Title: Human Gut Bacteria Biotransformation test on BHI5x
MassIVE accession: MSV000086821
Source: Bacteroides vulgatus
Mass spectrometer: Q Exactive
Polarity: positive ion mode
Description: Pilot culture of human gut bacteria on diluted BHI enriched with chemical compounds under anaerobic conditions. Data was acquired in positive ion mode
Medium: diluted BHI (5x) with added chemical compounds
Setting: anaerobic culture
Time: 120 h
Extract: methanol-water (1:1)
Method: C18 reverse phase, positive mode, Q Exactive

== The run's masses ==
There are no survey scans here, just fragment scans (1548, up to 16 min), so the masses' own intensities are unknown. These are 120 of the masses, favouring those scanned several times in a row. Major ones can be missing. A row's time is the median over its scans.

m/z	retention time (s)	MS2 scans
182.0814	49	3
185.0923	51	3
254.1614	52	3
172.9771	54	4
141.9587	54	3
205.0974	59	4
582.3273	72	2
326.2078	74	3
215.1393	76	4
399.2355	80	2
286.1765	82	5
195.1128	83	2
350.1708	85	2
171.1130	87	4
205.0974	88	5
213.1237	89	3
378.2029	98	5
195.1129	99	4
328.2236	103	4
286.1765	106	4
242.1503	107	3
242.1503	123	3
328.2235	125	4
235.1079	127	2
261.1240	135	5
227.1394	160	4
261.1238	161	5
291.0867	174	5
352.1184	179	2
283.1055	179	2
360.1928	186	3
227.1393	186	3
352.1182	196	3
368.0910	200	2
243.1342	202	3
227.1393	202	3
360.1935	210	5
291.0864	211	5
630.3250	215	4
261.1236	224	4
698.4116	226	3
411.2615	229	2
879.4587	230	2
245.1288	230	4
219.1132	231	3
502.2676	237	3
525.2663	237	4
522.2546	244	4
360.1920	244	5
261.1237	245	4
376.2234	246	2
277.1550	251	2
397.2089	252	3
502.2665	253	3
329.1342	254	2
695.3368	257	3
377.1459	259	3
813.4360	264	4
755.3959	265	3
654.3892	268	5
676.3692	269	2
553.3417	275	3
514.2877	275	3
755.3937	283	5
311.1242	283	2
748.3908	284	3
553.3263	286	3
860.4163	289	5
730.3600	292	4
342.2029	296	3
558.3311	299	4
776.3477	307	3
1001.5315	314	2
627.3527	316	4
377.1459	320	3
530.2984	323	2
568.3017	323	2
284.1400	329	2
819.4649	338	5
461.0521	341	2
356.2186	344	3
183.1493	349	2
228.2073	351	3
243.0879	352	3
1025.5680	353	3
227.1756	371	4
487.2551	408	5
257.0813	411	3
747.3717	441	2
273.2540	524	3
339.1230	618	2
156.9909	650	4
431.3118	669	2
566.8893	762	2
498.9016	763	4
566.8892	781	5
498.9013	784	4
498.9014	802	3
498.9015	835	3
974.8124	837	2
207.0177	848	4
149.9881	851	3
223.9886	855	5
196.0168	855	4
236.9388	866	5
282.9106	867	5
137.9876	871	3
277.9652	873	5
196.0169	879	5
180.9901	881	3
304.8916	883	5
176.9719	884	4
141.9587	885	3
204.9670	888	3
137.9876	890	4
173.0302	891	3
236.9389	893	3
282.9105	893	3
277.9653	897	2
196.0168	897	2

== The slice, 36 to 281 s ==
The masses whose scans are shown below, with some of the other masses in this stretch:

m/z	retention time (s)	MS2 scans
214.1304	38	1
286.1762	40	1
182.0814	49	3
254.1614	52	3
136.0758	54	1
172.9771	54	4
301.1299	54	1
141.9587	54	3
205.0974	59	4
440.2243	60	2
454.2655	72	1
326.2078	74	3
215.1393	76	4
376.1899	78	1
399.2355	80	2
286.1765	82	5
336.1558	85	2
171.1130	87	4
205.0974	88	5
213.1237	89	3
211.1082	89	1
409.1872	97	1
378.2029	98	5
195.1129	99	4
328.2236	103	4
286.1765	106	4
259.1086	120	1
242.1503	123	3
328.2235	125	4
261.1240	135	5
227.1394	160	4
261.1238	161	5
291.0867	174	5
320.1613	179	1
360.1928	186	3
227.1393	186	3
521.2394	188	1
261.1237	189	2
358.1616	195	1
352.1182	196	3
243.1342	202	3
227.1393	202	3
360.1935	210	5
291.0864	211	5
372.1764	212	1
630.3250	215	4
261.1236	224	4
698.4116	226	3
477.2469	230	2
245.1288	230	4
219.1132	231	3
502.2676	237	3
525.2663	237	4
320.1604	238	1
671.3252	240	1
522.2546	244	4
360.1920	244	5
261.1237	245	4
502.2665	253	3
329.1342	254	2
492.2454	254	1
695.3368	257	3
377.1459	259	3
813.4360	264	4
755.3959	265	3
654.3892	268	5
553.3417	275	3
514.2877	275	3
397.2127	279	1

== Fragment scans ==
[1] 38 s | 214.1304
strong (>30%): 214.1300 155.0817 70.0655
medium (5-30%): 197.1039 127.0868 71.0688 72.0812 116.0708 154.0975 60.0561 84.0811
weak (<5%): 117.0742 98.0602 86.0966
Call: Ion C8H16N5O2+, likely [M+H]+ of C8H15N5O2; structure open.
Assigned peaks:
70.0655 = C4H8N+
72.0812 = C4H10N+
84.0811 = C5H10N+
86.0966 = C5H12N+
98.0602 = C5H8NO+
116.0708 = C5H10NO2+
127.0868 = C6H11N2O+
154.0975 = C7H12N3O+
155.0817 = C7H11N2O2+
197.1039 = C8H13N4O2+
214.1300 = C8H16N5O2+ precursor
Structure candidates for C8H15N5O2 [M+H]+, most likely first:
2-[3-[(2S)-3,6-dioxopiperazin-2-yl]propyl]guanidine, NC(N)=NCCCC1NC(=O)CNC1=O 16%
not listed 84%

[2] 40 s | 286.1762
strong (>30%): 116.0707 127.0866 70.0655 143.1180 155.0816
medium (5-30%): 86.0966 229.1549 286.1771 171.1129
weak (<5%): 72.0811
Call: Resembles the [M+H]+ spectrum of H-Gly-Gly-Pro-OH (NCC(=O)NCC(=O)N1CCCC1C(=O)O, m/z 230.1135); the precursor differs by +C4H8. Formula C13H23N3O4, [M+H]+. The formula is firmer than the structure.
Assigned peaks:
70.0655 = C4H8N+
116.0707 = C5H10NO2+
127.0866 = C6H11N2O+
143.1180 = C7H15N2O+
155.0816 = C7H11N2O2+
171.1129 = C8H15N2O2+
229.1549 = C11H21N2O3+
286.1771 = C13H24N3O4+ precursor

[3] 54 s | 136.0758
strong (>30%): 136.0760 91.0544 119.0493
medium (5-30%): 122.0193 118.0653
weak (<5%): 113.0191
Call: Ion formula C8H10NO+; adduct and structure open. May be an in-source fragment.
Assigned peaks:
91.0544 = C7H7+
118.0653 = C8H8N+
119.0493 = C8H7O+
136.0760 = C8H10NO+ precursor

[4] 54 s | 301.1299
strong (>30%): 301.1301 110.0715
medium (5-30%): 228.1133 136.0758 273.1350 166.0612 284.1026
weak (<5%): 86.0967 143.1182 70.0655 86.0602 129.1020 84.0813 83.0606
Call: Ion formula C15H17N4O3+; adduct and structure open. Likely class: Carboxylic acids and derivatives.
Assigned peaks:
70.0655 = C4H8N+
83.0606 = C4H7N2+
84.0813 = C5H10N+
86.0602 = C4H8NO+
86.0967 = C5H12N+
110.0715 = C5H8N3+
136.0758 = C8H10NO+
166.0612 = C7H8N3O2+
228.1133 = C13H14N3O+
273.1350 = C14H17N4O2+
284.1026 = C15H14N3O3+
301.1301 = C15H17N4O3+ precursor
Structure candidates, most likely first:
YH dipeptide, NC(Cc1ccc(O)cc1)C(=O)NC(Cc1cnc[nH]1)C(=O)O as [M+H-H2O]+ 24%
histidyltyrosine, NC(Cc1cnc[nH]1)C(=O)NC(Cc1ccc(O)cc1)C(=O)O as [M+H-H2O]+ 5%
O=C1NC(Cc2cnc[nH]2)C(=O)NC1Cc1ccc(O)cc1 as [M+H]+ (in silico) 3%
not listed 68%

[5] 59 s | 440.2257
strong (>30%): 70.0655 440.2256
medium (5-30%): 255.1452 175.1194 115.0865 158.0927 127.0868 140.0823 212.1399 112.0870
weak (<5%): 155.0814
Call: Ion C18H30N7O6+, likely [M+H]+ of C18H29N7O6; structure open. Likely class: Polypeptides.
Assigned peaks:
70.0655 = C4H8N+
112.0870 = C5H10N3+
115.0865 = C5H11N2O+
127.0868 = C6H11N2O+
140.0823 = C6H10N3O+
155.0814 = C7H11N2O2+
158.0927 = C6H12N3O2+
175.1194 = C6H15N4O2+
212.1399 = C10H18N3O2+
255.1452 = C11H19N4O3+
440.2256 = C18H30N7O6+ precursor
Structure candidates for C18H29N7O6 [M+H]+, most likely first:
N=C(N)NCCCC(NC(=O)C1CCCN1C(=O)CNC(=O)C1CCC(=O)N1)C(=O)O (in silico) 16%
not listed 84%

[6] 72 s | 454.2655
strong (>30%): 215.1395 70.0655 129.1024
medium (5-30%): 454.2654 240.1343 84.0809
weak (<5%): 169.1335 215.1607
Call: Ion C21H36N5O6+, likely [M+H]+ of C21H35N5O6; structure open. Likely class: Polypeptides.
Assigned peaks:
70.0655 = C4H8N+
84.0809 = C5H10N+
129.1024 = C6H13N2O+
169.1335 = C9H17N2O+
215.1395 = C10H19N2O3+
240.1343 = C11H18N3O3+
454.2654 = C21H36N5O6+ precursor
Structure candidates for C21H35N5O6 [M+H]+, most likely first:
CC(C)C(NC(=O)C1CCCN1C(=O)C(CCCCN)NC(=O)C1CCC(=O)N1)C(=O)O (in silico) 21%
not listed 79%

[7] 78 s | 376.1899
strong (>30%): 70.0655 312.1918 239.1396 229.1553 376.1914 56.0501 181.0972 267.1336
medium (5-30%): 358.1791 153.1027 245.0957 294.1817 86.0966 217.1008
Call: Ion C16H30N3O5S+, likely [M+H]+ of C16H29N3O5S; structure open.
Assigned peaks:
56.0501 = C3H6N+
70.0655 = C4H8N+
86.0966 = C5H12N+
153.1027 = C8H13N2O+
181.0972 = C9H13N2O2+
217.1008 = C9H17N2O2S+
229.1553 = C11H21N2O3+
239.1396 = C12H19N2O3+
245.0957 = C10H17N2O3S+
267.1336 = C13H19N2O4+
294.1817 = C15H24N3O3+
312.1918 = C15H26N3O4+
358.1791 = C16H28N3O4S+
376.1914 = C16H30N3O5S+ precursor
Structure candidates for C16H29N3O5S [M+H]+, most likely first:
CCC(C)C(NC(=O)C1CCCN1C(=O)C(N)CCS(C)=O)C(=O)O (in silico) 12%
CC(C)CC(NC(=O)C1CCCN1C(=O)C(N)CCS(C)=O)C(=O)O (in silico) 6%
not listed 82%

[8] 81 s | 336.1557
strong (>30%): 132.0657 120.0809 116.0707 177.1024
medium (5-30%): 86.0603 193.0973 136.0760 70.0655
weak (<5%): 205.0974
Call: Ion C16H22N3O5+, likely [M+H]+ of C16H21N3O5; structure open. Likely class: Carboxylic acids and derivatives.
Assigned peaks:
70.0655 = C4H8N+
86.0603 = C4H8NO+
116.0707 = C5H10NO2+
120.0809 = C8H10N+
132.0657 = C5H10NO3+
136.0760 = C8H10NO+
177.1024 = C10H13N2O+
193.0973 = C10H13N2O2+
205.0974 = C11H13N2O2+
Structure candidates for C16H21N3O5 [M+H]+, most likely first:
NCC(=O)NC(Cc1ccccc1)C(=O)N1CC(O)CC1C(=O)O (in silico) 13%
NC(Cc1ccccc1)C(=O)NCC(=O)N1CC(O)CC1C(=O)O (in silico) 8%
not listed 79%

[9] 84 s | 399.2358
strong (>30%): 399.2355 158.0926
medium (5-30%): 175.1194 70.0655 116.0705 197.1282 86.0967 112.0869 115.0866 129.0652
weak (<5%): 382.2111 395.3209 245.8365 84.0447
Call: Ion C17H31N6O5+, likely [M+H]+ of C17H30N6O5; structure open. Likely class: Polypeptides.
Assigned peaks:
70.0655 = C4H8N+
84.0447 = C4H6NO+
86.0967 = C5H12N+
112.0869 = C5H10N3+
115.0866 = C5H11N2O+
116.0705 = C5H10NO2+
129.0652 = C5H9N2O2+
158.0926 = C6H12N3O2+
175.1194 = C6H15N4O2+
197.1282 = C10H17N2O2+
399.2355 = C17H31N6O5+ precursor
Structure candidates for C17H30N6O5 [M+H]+, most likely first:
CC(C)CC(NC(=O)C1CCC(=O)N1)C(=O)NC(CCCN=C(N)N)C(=O)O 45%
Pyroglutamylisoleucylarginine, CCC(C)C(NC(=O)C1CCC(=O)N1)C(=O)NC(CCCN=C(N)N)C(=O)O 12%
not listed 43%

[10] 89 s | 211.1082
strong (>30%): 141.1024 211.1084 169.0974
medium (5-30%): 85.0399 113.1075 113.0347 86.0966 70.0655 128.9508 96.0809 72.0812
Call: Ion formula C10H15N2O3+; adduct and structure open.
Assigned peaks:
70.0655 = C4H8N+
72.0812 = C4H10N+
85.0399 = C3H5N2O+
86.0966 = C5H12N+
96.0809 = C6H10N+
113.0347 = C4H5N2O2+
113.1075 = C6H13N2+
141.1024 = C7H13N2O+
169.0974 = C8H13N2O2+
211.1084 = C10H15N2O3+ precursor

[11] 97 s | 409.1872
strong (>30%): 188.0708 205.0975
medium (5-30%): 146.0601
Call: Ion formula C22H25N4O4+; adduct and structure open. Likely class: Indoles and derivatives.
Assigned peaks:
146.0601 = C9H8NO+
188.0708 = C11H10NO2+
205.0975 = C11H13N2O2+

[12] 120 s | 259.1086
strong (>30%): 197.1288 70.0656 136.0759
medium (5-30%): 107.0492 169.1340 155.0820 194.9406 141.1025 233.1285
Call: Best ion formula, uncertain: C14H15N2O3+. Much of the strong signal is not assigned to this ion.

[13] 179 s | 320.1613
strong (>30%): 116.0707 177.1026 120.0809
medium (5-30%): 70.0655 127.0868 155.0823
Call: Ion C16H22N3O4+, likely [M+H]+ of C16H21N3O4; structure open.
Assigned peaks:
70.0655 = C4H8N+
116.0707 = C5H10NO2+
120.0809 = C8H10N+
127.0868 = C6H11N2O+
155.0823 = C7H11N2O2+
177.1026 = C10H13N2O+
Structure candidates for C16H21N3O4 [M+H]+, most likely first:
Gly-Phe-Pro, NCC(=O)NC(Cc1ccccc1)C(=O)N1CCCC1C(=O)O 28%
Phe-Gly-Pro, NC(Cc1ccccc1)C(=O)NCC(=O)N1CCCC1C(=O)O 9%
not listed 63%

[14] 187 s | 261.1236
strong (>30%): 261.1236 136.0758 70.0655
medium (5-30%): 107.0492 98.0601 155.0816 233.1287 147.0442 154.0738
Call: cyclo(tyrosyl-prolyl), C14H16N2O3, [M+H]+, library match (level 2). SMILES C1CCC2C(O)=NC(Cc3ccc(O)cc3)C(=O)N12. Compound class: Carboxylic acids and derivatives.
Assigned peaks:
70.0655 = C4H8N+ pyrrolinium (proline/pyrrolidine immonium)
98.0601 = C5H8NO+
107.0492 = C7H7O+ hydroxybenzyl
136.0758 = C8H10NO+ tyrosine immonium
147.0442 = C9H7O2+
155.0816 = C7H11N2O2+
233.1287 = C13H17N2O2+
261.1236 = C14H17N2O3+ precursor

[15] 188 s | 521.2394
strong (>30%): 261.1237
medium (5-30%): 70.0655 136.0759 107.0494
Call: Elutes with scan 14, and the two masses fit one molecule, C14H16N2O3, as [M+H]+ there and [2M+H]+ here. That would make the ion C28H33N4O6+.
Assigned peaks:
70.0655 = C4H8N+
107.0494 = C7H7O+
136.0759 = C8H10NO+
261.1237 = C14H17N2O3+

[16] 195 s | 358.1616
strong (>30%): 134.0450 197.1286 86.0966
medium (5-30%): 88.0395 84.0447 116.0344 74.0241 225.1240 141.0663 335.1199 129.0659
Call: Ion C15H24N3O7+, likely [M+H]+ of C15H23N3O7; structure open.
Assigned peaks:
74.0241 = C2H4NO2+
84.0447 = C4H6NO+
86.0966 = C5H12N+
88.0395 = C3H6NO2+
116.0344 = C4H6NO3+
129.0659 = C5H9N2O2+
134.0450 = C4H8NO4+
141.0663 = C6H9N2O2+
197.1286 = C10H17N2O2+
225.1240 = C11H17N2O3+
Structure candidates, most likely first:
CC(C)CC(NC(=O)C1CCC(=O)N1)C(=O)NC(CC(=O)O)C(=O)O as [M+H]+ (in silico) 16%
Glu-Leu-Asp, CC(C)CC(NC(=O)C(N)CCC(=O)O)C(=O)NC(CC(=O)O)C(=O)O as [M+H-H2O]+ 4%
not listed 80%

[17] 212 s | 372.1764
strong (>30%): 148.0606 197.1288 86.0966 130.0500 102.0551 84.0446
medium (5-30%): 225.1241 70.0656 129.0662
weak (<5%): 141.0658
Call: Ion C16H26N3O7+, likely [M+H]+ of C16H25N3O7; structure open. Likely class: Polypeptides.
Assigned peaks:
70.0656 = C4H8N+
84.0446 = C4H6NO+
86.0966 = C5H12N+
102.0551 = C4H8NO2+
129.0662 = C5H9N2O2+
130.0500 = C5H8NO3+
141.0658 = C6H9N2O2+
148.0606 = C5H10NO4+
197.1288 = C10H17N2O2+
225.1241 = C11H17N2O3+
Structure candidates, most likely first:
CC(C)CC(NC(=O)C1CCC(=O)N1)C(=O)NC(CCC(=O)O)C(=O)O as [M+H]+ (in silico) 15%
Glu-Leu-Glu, CC(C)CC(NC(=O)C(N)CCC(=O)O)C(=O)NC(CCC(=O)O)C(=O)O as [M+H-H2O]+ 10%
not listed 75%

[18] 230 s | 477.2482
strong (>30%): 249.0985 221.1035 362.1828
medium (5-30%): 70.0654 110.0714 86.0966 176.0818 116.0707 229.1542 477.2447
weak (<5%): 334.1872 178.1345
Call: Ion C22H33N6O6+, likely [M+H]+ of C22H32N6O6; structure open. Likely class: Polypeptides.
Assigned peaks:
70.0654 = C4H8N+
86.0966 = C5H12N+
110.0714 = C5H8N3+
116.0707 = C5H10NO2+
176.0818 = C9H10N3O+
178.1345 = C10H16N3+
221.1035 = C10H13N4O2+
229.1542 = C11H21N2O3+
249.0985 = C11H13N4O3+
334.1872 = C16H24N5O3+
362.1828 = C17H24N5O4+
477.2447 = C22H33N6O6+ precursor
Structure candidates for C22H32N6O6 [M+H]+, most likely first:
CC(C)CC(NC(=O)C(Cc1cnc[nH]1)NC(=O)C1CCC(=O)N1)C(=O)N1CCCC1C(=O)O (in silico) 17%
not listed 83%

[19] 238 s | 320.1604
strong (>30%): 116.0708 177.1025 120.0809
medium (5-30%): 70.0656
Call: Ion C16H22N3O4+, likely [M+H]+ of C16H21N3O4; structure open. Likely class: Carboxylic acids and derivatives.
Assigned peaks:
70.0656 = C4H8N+
116.0708 = C5H10NO2+
120.0809 = C8H10N+
177.1025 = C10H13N2O+
Structure candidates for C16H21N3O4 [M+H]+, most likely first:
Gly-Phe-Pro, NCC(=O)NC(Cc1ccccc1)C(=O)N1CCCC1C(=O)O 37%
Phe-Gly-Pro, NC(Cc1ccccc1)C(=O)NCC(=O)N1CCCC1C(=O)O 9%
not listed 54%

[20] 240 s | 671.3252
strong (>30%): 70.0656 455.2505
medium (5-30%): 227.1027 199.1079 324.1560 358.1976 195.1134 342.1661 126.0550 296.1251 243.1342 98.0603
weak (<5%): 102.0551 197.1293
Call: Ion C29H47N6O12+, likely [M+H]+ of C29H46N6O12; structure open. Likely class: Polypeptides.
Assigned peaks:
70.0656 = C4H8N+
98.0603 = C5H8NO+
102.0551 = C4H8NO2+
126.0550 = C6H8NO2+
195.1134 = C10H15N2O2+
197.1293 = C10H17N2O2+
199.1079 = C9H15N2O3+
227.1027 = C10H15N2O4+
243.1342 = C11H19N2O4+
296.1251 = C13H18N3O5+
324.1560 = C15H22N3O5+
342.1661 = C15H24N3O6+
358.1976 = C16H28N3O6+

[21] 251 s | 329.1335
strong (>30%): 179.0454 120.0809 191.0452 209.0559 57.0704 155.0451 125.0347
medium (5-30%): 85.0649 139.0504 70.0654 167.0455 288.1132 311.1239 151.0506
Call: Ion C14H21N2O7+, likely [M+H]+ of C14H20N2O7; structure open.
Assigned peaks:
57.0704 = C4H9+
70.0654 = C4H8N+
85.0649 = C5H9O+
120.0809 = C8H10N+
125.0347 = C5H5N2O2+
139.0504 = C6H7N2O2+
151.0506 = C7H7N2O2+
155.0451 = C6H7N2O3+
167.0455 = C7H7N2O3+
179.0454 = C8H7N2O3+
209.0559 = C9H9N2O4+
311.1239 = C14H19N2O6+

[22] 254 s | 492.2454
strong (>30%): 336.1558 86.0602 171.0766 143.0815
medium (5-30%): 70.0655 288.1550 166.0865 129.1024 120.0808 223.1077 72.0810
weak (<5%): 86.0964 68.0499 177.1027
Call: Ion C23H34N5O7+, likely [M+H]+ of C23H33N5O7; structure open. Likely class: Carboxylic acids and derivatives.
Assigned peaks:
68.0499 = C4H6N+
70.0655 = C4H8N+
72.0810 = C4H10N+
86.0602 = C4H8NO+
86.0964 = C5H12N+
120.0808 = C8H10N+
129.1024 = C6H13N2O+
143.0815 = C6H11N2O2+
166.0865 = C9H12NO2+
171.0766 = C7H11N2O3+
177.1027 = C10H13N2O+
223.1077 = C11H15N2O3+
288.1550 = C12H22N3O5+
336.1558 = C16H22N3O5+
Structure candidates for C23H33N5O7 [M+H]+, most likely first:
CC(C)C(NC(=O)CN)C(=O)N1CC(O)CC1C(=O)NCC(=O)NC(Cc1ccccc1)C(=O)O (in silico) 19%
not listed 81%

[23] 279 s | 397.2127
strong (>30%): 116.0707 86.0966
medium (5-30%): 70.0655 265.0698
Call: C23H29N2O4+ fits the precursor's mass; [M+H]+ of C23H28N2O4. Structure not assigned.
Assigned peaks:
70.0655 = C4H8N+
86.0966 = C5H12N+
116.0707 = C5H10NO2+

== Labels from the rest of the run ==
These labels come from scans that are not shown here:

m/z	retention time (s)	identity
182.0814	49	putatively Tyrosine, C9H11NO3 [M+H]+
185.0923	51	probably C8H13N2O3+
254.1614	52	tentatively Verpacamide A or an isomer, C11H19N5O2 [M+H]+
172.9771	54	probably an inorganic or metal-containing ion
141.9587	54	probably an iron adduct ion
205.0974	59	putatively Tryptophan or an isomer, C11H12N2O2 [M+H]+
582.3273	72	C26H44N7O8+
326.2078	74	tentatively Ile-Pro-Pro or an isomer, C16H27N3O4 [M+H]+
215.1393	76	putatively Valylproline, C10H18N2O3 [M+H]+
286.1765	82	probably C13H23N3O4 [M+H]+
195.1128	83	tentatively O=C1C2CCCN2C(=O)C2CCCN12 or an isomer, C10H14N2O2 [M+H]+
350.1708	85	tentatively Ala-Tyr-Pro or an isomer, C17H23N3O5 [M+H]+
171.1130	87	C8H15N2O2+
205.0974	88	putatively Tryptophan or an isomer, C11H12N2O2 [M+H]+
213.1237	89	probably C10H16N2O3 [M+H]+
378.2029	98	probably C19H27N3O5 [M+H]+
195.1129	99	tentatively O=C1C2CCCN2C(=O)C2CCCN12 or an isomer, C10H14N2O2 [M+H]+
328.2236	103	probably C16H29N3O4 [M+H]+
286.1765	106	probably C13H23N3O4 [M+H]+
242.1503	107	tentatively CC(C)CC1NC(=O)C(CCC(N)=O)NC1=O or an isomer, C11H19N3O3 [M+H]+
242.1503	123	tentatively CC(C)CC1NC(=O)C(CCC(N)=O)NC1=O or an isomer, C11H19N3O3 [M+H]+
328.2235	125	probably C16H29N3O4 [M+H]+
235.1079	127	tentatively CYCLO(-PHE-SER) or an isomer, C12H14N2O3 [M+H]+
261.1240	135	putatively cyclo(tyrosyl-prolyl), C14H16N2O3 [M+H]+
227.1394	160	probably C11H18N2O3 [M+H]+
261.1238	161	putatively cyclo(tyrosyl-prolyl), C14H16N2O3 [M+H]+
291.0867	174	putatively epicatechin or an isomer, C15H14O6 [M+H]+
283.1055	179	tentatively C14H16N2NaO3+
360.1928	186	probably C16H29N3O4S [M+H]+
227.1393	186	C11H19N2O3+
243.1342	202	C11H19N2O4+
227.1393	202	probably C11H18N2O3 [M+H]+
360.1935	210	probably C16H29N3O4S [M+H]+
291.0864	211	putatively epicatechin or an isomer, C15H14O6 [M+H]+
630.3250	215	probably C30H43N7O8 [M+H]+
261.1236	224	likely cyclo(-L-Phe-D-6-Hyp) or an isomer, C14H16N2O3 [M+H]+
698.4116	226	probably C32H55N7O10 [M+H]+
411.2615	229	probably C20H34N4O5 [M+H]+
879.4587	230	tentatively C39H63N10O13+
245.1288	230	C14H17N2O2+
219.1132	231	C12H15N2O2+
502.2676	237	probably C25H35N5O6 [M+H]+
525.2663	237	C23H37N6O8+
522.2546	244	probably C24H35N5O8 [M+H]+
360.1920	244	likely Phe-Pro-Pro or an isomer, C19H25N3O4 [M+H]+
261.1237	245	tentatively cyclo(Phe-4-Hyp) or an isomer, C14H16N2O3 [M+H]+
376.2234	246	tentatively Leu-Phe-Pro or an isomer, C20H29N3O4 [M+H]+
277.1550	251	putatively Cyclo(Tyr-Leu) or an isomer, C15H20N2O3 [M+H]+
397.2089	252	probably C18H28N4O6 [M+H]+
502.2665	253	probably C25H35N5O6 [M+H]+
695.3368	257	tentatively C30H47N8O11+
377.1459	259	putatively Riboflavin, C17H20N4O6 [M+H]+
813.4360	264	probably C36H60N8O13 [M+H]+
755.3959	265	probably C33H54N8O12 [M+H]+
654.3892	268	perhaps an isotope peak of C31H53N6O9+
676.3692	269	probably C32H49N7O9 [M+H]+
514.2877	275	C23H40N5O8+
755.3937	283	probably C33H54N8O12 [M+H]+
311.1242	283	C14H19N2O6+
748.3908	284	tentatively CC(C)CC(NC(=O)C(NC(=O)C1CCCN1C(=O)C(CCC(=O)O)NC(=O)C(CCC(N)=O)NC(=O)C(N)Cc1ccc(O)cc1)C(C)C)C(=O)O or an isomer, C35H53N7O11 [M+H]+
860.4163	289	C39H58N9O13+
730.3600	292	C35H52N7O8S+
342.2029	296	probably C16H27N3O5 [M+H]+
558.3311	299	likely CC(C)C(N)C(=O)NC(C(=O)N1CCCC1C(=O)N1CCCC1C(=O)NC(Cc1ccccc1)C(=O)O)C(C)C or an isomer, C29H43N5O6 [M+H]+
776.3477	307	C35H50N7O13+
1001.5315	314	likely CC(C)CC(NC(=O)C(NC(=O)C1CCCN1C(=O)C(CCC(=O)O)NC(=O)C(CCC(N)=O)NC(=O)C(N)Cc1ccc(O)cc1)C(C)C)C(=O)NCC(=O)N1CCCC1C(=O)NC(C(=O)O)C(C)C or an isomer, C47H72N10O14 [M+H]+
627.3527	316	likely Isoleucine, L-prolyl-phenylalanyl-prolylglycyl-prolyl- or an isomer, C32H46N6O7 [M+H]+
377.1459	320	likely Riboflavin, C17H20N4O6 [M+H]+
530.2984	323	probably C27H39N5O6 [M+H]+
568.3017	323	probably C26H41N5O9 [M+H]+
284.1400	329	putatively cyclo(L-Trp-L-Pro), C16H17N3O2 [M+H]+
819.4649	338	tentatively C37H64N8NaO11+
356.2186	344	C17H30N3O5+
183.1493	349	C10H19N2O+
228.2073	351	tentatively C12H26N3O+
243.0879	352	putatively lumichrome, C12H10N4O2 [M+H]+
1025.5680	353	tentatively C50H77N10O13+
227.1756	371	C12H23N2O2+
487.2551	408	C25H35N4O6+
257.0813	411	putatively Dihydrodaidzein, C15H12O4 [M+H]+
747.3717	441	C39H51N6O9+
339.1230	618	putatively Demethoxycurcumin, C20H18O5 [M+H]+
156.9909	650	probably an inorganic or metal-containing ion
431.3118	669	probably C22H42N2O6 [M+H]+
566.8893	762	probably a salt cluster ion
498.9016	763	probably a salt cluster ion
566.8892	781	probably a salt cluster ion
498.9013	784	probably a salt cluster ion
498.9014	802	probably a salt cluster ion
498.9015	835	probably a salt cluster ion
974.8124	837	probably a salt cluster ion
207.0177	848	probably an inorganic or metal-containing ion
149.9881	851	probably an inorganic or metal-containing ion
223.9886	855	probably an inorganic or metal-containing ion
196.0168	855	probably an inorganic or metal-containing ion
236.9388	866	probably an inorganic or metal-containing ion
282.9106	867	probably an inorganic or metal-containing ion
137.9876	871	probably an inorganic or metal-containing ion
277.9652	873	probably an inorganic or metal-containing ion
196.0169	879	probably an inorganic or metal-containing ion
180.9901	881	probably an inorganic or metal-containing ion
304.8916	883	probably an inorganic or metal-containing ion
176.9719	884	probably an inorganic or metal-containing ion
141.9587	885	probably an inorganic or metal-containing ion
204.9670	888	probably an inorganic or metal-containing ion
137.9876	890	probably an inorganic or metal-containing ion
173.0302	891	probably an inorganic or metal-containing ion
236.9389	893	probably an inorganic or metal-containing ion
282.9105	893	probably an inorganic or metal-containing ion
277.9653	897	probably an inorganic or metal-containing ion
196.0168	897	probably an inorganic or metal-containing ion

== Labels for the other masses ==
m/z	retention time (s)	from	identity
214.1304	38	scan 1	probably C8H15N5O2 [M+H]+
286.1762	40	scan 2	probably C13H23N3O4 [M+H]+
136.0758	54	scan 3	C8H10NO+
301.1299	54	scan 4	C15H17N4O3+
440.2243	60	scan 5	probably C18H29N7O6 [M+H]+
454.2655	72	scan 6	probably C21H35N5O6 [M+H]+
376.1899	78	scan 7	probably C16H29N3O5S [M+H]+
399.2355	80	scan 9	probably C17H30N6O5 [M+H]+
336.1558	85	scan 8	probably C16H21N3O5 [M+H]+
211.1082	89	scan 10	C10H15N2O3+
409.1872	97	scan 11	C22H25N4O4+
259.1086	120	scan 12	tentatively C14H15N2O3+ (the spectrum may be mixed)
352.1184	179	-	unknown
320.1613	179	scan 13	probably C16H21N3O4 [M+H]+
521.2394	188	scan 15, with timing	probably [2M+H]+ of the molecule that gives 261.1237 (putatively cyclo(tyrosyl-prolyl))
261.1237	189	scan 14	putatively cyclo(tyrosyl-prolyl), C14H16N2O3 [M+H]+
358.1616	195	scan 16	probably C15H23N3O7 [M+H]+
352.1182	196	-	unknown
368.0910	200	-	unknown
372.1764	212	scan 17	probably C16H25N3O7 [M+H]+
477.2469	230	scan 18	probably C22H32N6O6 [M+H]+
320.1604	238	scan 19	probably C16H21N3O4 [M+H]+
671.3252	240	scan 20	probably C29H46N6O12 [M+H]+
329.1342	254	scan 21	probably C14H20N2O7 [M+H]+
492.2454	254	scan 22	probably C23H33N5O7 [M+H]+
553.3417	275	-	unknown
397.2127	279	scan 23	probably C23H28N2O4 [M+H]+
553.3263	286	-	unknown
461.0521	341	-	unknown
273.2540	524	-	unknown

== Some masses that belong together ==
- At 189 s, 2 masses probably come from one molecule, putatively cyclo(tyrosyl-prolyl) (C14H16N2O3): 261.1237 [M+H]+ and 521.2394 [2M+H]+.